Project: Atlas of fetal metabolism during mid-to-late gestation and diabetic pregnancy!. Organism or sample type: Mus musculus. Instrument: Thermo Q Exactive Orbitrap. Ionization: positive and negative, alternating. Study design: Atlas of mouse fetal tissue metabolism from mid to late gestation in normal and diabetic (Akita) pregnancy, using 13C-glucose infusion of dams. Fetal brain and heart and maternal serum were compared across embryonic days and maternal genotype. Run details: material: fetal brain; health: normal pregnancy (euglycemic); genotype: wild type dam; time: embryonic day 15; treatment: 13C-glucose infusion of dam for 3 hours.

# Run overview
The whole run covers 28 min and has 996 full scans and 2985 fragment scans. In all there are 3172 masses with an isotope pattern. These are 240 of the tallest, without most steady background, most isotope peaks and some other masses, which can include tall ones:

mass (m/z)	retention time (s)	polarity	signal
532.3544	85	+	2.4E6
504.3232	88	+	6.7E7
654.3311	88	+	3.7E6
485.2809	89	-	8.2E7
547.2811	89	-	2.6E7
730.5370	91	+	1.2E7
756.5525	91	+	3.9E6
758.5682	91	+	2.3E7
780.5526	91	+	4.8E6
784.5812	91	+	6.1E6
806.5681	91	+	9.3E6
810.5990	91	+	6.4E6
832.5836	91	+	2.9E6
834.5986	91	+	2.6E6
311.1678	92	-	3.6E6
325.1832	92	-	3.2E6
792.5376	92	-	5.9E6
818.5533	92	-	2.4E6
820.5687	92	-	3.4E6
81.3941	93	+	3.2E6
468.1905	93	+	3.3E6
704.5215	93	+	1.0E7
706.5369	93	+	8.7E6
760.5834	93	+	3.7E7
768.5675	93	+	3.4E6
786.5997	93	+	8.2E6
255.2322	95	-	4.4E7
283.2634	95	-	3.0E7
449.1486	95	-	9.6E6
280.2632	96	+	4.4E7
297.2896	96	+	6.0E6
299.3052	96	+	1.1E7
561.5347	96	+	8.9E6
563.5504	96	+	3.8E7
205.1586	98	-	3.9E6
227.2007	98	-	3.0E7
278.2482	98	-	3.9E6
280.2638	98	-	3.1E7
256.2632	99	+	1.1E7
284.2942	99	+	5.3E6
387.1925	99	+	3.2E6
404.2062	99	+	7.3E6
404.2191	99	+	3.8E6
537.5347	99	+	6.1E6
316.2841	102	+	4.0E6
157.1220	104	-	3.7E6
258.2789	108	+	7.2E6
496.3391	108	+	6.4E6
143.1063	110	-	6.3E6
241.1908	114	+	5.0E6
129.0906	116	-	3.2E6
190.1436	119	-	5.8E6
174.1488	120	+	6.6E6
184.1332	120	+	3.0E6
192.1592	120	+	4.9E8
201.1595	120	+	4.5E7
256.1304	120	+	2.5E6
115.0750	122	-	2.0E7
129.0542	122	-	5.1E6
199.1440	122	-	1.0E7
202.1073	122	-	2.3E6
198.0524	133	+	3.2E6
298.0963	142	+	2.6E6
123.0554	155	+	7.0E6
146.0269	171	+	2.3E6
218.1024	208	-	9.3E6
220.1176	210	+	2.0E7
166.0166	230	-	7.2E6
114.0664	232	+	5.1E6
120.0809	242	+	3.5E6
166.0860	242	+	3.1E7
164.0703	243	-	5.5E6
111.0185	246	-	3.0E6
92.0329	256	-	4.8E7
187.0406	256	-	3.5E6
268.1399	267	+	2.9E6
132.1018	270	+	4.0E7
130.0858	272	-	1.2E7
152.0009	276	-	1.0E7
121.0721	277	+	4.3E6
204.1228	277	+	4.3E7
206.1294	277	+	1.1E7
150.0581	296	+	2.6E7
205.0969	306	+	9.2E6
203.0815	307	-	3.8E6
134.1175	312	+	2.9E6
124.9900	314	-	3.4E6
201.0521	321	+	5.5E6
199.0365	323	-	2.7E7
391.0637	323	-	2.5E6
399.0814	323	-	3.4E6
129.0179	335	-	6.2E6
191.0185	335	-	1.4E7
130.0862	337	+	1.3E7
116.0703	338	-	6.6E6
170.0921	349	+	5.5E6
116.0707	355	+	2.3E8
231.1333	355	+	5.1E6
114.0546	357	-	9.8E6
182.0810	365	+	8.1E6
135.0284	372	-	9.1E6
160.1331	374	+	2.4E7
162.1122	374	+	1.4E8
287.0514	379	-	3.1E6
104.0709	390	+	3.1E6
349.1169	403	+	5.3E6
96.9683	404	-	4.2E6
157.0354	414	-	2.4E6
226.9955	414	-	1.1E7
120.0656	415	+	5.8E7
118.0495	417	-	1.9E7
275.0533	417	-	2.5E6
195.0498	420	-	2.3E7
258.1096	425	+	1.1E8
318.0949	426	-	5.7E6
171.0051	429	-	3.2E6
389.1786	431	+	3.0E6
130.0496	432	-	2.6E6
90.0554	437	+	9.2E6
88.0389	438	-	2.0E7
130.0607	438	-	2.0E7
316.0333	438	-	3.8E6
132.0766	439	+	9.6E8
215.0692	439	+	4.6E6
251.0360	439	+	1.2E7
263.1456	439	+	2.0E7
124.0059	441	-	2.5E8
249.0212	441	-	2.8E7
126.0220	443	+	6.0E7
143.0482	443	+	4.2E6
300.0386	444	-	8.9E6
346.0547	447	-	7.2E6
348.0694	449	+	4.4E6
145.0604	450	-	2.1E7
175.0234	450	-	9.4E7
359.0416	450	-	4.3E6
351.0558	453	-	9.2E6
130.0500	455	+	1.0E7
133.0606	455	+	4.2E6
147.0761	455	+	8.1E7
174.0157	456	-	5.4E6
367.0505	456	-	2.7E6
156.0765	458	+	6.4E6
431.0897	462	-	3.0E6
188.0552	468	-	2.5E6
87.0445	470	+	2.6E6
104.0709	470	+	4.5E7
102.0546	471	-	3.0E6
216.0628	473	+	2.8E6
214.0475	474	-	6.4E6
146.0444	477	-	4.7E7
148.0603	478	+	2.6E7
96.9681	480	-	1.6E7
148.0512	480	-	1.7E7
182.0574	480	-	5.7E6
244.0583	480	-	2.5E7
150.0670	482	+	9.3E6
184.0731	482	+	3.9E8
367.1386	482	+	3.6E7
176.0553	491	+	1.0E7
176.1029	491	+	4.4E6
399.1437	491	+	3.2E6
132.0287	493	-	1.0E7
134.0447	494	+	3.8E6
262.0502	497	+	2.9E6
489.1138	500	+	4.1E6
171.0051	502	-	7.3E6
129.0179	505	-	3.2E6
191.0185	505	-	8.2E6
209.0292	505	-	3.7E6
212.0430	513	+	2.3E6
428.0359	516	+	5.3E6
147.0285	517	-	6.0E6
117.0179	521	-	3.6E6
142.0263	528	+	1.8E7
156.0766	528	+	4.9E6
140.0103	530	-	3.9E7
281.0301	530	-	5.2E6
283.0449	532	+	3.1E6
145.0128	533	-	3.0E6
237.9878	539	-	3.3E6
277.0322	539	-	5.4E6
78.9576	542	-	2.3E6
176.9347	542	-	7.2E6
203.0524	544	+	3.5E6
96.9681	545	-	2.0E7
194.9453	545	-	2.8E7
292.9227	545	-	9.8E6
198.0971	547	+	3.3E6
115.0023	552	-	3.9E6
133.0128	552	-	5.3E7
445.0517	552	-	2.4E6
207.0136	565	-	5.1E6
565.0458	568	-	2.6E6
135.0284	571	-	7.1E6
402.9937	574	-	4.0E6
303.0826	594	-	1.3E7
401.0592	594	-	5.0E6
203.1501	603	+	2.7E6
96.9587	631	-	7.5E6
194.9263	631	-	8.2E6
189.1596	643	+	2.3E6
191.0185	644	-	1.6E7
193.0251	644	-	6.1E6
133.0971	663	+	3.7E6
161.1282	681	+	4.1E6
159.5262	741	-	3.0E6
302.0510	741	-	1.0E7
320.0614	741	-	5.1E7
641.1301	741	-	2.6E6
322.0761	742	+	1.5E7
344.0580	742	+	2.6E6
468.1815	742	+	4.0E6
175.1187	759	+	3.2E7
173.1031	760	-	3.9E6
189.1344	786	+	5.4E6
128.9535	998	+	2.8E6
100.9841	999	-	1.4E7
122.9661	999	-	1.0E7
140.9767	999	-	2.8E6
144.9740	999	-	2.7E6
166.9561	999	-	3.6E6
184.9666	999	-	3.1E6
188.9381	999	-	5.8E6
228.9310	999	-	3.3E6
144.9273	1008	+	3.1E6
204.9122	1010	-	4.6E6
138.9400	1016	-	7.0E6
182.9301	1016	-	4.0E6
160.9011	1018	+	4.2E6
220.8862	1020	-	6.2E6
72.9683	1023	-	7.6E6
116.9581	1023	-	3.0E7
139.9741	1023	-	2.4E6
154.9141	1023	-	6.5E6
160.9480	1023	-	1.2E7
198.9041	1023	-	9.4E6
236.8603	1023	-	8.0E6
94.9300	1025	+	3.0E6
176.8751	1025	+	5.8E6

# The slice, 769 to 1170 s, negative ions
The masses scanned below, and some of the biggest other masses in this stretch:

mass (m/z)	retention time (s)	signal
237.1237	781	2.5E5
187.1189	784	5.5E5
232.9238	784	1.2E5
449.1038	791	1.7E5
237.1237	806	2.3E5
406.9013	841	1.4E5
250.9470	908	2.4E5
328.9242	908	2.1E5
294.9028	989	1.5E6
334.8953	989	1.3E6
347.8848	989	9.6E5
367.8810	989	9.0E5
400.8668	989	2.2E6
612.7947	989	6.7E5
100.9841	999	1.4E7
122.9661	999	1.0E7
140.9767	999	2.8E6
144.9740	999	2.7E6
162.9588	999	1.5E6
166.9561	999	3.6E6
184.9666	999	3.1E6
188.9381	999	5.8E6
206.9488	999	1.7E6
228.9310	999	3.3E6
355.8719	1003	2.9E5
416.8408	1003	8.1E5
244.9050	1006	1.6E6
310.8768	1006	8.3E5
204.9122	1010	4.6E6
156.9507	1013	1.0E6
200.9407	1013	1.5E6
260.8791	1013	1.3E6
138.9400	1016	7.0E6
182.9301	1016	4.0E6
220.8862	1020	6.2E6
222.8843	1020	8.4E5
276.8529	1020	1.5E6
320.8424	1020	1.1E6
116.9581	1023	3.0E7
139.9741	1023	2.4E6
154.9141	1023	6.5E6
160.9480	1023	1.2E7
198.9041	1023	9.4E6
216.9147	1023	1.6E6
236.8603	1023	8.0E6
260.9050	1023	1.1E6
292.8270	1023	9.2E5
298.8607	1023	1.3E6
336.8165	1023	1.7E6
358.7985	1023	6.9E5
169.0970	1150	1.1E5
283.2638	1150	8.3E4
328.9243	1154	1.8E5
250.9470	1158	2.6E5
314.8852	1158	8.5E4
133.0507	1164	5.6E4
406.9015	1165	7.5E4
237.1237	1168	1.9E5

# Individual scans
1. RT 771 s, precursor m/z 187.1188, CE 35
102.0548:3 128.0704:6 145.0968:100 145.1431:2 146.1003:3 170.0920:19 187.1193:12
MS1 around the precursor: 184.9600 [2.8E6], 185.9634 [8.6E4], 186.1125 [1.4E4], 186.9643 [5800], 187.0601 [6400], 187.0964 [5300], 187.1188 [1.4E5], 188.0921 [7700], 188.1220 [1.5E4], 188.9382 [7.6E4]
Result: Tentatively Homoarginine, N=C(N)NCCCCC(N)C(=O)O (C7H16N4O2, [M-H]-).

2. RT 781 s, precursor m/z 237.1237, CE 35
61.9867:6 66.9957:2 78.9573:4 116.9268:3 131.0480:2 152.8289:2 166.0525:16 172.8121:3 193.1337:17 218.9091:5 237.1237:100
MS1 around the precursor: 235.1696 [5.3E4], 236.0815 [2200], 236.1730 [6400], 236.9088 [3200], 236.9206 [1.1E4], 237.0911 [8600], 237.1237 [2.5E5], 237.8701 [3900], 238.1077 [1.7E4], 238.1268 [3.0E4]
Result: Best ion formula, uncertain: C12H17N2O3-. A better scan would help confirm this.

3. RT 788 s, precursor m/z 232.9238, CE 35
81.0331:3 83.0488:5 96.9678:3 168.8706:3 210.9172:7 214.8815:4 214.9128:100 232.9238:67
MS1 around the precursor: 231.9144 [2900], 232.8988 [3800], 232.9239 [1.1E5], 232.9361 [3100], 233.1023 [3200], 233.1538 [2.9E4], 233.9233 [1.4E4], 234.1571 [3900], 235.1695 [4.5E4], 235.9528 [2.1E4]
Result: Candidate ion formulas, none certain: C8H3Cl2O2S-, score 0.09. Precursor loses H2O to 214.9128.

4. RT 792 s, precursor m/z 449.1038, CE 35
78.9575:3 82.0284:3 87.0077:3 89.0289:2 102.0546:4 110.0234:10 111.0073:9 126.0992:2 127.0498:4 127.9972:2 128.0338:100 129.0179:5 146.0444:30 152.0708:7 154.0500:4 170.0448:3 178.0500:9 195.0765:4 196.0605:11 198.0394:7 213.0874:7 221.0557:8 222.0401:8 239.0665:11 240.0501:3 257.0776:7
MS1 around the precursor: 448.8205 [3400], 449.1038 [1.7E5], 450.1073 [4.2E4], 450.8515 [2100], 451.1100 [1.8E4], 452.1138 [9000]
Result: Best ion formula, uncertain: C16H21N2O13-.

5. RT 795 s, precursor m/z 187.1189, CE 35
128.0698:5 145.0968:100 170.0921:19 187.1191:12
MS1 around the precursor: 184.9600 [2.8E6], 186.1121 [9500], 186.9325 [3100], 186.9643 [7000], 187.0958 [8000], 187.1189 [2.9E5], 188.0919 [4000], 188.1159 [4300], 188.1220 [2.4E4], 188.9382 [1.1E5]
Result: Tentatively Homoarginine, N=C(N)NCCCCC(N)C(=O)O (C7H16N4O2, [M-H]-).

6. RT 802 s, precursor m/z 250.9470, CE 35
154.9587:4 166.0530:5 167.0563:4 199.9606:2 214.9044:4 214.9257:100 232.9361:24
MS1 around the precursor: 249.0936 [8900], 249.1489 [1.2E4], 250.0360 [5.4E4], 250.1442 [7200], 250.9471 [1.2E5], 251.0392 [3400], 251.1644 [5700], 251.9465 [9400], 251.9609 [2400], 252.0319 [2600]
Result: Likely inorganic or metal-containing ion. Confidence 0.80.

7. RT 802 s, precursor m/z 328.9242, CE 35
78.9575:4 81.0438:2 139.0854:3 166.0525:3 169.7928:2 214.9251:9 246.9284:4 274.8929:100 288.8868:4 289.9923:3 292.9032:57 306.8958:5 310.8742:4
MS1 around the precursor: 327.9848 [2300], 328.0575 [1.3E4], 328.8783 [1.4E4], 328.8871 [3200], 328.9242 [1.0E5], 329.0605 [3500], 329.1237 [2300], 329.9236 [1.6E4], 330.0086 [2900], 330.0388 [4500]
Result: Likely inorganic or metal-containing ion. Confidence 0.80.

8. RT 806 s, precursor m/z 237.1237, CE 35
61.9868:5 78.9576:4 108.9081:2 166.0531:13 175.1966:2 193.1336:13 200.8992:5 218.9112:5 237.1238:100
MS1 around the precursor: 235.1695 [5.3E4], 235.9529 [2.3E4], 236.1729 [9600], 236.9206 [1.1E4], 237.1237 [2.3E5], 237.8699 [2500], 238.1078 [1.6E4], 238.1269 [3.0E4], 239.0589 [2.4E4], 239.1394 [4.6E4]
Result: Best ion formula, uncertain: C12H17N2O3-. A better scan would help confirm this.

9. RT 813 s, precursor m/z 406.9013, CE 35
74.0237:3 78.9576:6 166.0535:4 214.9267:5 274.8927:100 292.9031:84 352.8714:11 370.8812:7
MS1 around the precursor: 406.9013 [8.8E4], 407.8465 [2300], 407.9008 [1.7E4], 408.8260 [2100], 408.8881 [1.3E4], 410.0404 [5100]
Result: Likely inorganic or metal-containing ion. Confidence 0.80.

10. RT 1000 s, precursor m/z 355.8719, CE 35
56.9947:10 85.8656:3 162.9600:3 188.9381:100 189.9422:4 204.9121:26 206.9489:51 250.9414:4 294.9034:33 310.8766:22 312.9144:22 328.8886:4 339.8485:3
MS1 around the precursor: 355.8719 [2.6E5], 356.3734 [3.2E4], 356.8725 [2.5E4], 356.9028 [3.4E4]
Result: Likely inorganic or metal-containing ion. Confidence 0.80.

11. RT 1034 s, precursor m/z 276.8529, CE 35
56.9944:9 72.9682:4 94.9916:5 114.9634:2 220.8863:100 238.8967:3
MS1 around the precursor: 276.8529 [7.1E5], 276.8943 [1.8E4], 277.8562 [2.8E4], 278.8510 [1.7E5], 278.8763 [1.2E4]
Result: Likely inorganic or metal-containing ion. Confidence 0.80.

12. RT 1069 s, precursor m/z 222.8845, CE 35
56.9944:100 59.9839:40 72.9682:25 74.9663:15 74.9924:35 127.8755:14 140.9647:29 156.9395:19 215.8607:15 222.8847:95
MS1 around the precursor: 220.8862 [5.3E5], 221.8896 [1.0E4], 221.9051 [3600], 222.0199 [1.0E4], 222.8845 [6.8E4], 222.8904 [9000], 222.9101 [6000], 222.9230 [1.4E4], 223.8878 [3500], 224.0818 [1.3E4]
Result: Likely inorganic or metal-containing ion. Confidence 0.80.

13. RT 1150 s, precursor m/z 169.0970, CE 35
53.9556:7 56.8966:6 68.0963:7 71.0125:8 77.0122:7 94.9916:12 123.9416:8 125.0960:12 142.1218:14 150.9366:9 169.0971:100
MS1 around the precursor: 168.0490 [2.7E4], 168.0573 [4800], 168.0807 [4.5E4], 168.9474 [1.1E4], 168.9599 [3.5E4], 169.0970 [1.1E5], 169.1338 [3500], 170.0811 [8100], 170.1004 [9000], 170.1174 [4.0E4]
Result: The ion is C8H13N2O2-. A better scan would help confirm this.

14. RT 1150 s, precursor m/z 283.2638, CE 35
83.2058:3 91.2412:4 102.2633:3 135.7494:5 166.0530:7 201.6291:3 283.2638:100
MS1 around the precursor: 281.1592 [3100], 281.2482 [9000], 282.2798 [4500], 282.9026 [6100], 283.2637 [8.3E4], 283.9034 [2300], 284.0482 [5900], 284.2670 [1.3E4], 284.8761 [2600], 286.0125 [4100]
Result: The ion is C18H35O2-. A better scan would help confirm this.

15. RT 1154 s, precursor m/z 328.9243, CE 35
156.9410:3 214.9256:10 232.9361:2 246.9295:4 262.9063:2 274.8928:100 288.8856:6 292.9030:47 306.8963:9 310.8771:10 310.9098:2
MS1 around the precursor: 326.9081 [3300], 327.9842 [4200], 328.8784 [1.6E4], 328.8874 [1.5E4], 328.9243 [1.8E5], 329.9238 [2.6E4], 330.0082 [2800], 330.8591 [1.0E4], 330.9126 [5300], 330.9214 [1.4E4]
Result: Likely inorganic or metal-containing ion. Confidence 0.80.

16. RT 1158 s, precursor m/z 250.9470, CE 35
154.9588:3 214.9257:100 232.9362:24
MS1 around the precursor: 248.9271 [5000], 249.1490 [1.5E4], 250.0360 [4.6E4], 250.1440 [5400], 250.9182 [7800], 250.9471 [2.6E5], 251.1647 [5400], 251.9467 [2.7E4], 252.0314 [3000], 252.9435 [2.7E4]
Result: Likely inorganic or metal-containing ion. Confidence 0.80.

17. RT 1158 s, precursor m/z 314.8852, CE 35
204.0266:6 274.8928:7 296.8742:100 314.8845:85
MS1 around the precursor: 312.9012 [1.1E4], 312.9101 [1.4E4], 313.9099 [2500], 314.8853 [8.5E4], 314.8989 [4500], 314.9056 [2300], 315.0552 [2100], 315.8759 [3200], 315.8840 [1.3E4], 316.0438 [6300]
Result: Likely inorganic or metal-containing ion. A better scan would help confirm this. Confidence 0.78.

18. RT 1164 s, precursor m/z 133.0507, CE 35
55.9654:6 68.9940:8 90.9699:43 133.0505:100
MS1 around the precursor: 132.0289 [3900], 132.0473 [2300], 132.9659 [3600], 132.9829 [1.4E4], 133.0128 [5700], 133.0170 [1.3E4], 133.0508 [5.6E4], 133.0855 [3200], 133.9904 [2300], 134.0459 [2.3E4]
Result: Best ion formula, uncertain: C5H9O4-. A better scan would help confirm this.

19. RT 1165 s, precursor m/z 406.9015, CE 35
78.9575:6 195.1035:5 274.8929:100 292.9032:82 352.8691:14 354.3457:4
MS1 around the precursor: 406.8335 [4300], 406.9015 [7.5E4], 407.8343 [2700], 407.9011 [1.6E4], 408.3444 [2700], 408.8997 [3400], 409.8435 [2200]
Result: Likely inorganic or metal-containing ion. Confidence 0.80.

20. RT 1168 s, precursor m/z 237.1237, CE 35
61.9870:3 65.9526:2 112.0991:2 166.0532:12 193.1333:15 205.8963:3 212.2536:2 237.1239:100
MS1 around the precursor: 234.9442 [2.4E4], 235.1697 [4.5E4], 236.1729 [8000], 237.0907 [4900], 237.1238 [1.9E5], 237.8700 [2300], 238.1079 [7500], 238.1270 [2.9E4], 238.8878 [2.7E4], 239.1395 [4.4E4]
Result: Best ion formula, uncertain: C12H17N2O3-. A better scan would help confirm this.

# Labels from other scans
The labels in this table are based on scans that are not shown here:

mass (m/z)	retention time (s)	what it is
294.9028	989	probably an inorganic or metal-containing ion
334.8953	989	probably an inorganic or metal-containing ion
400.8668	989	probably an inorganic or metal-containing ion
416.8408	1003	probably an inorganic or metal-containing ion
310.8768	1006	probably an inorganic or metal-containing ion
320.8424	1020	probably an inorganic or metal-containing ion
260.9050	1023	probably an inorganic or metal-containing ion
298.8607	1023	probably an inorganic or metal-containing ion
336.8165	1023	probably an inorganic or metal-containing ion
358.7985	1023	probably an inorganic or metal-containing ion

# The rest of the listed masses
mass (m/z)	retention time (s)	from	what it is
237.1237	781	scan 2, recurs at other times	tentatively C12H17N2O3- (perhaps background, or a peak's tail)
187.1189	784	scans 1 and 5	tentatively Homoarginine, C7H16N4O2 [M-H]-
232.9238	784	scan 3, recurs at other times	unassigned (perhaps background, or a peak's tail)
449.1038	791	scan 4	tentatively C16H21N2O13-
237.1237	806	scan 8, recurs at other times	tentatively C12H17N2O3- (perhaps background, or a peak's tail)
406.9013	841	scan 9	probably an inorganic or metal-containing ion
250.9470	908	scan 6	probably an inorganic or metal-containing ion
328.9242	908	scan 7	probably an inorganic or metal-containing ion
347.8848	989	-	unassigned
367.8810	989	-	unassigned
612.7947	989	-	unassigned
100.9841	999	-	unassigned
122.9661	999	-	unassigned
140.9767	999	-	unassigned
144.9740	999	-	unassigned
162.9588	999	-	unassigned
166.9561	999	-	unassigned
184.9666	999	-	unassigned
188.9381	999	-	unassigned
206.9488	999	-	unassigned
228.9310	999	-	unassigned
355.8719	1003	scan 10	probably an inorganic or metal-containing ion
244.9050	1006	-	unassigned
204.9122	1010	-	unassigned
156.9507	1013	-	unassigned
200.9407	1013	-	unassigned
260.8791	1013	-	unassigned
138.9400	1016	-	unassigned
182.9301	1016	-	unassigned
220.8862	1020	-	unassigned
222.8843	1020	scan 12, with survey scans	probably an isotope peak of 220.8862
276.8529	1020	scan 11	probably an inorganic or metal-containing ion
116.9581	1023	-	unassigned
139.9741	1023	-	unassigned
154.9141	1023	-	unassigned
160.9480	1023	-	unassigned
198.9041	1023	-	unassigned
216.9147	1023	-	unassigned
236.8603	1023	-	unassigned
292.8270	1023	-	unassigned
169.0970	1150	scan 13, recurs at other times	probably C8H13N2O2- (perhaps background, or a peak's tail)
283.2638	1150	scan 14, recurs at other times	probably C18H35O2- (perhaps background, or a peak's tail)
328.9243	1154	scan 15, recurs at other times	probably an inorganic or metal-containing ion (perhaps background, or a peak's tail)
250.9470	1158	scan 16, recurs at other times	probably an inorganic or metal-containing ion (perhaps background, or a peak's tail)
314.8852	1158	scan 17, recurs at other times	probably an inorganic or metal-containing ion (perhaps background, or a peak's tail)
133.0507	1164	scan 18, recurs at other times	tentatively C5H9O4- (perhaps background, or a peak's tail)
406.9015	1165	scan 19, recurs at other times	probably an inorganic or metal-containing ion (perhaps background, or a peak's tail)
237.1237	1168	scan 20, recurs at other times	tentatively C12H17N2O3- (perhaps background, or a peak's tail)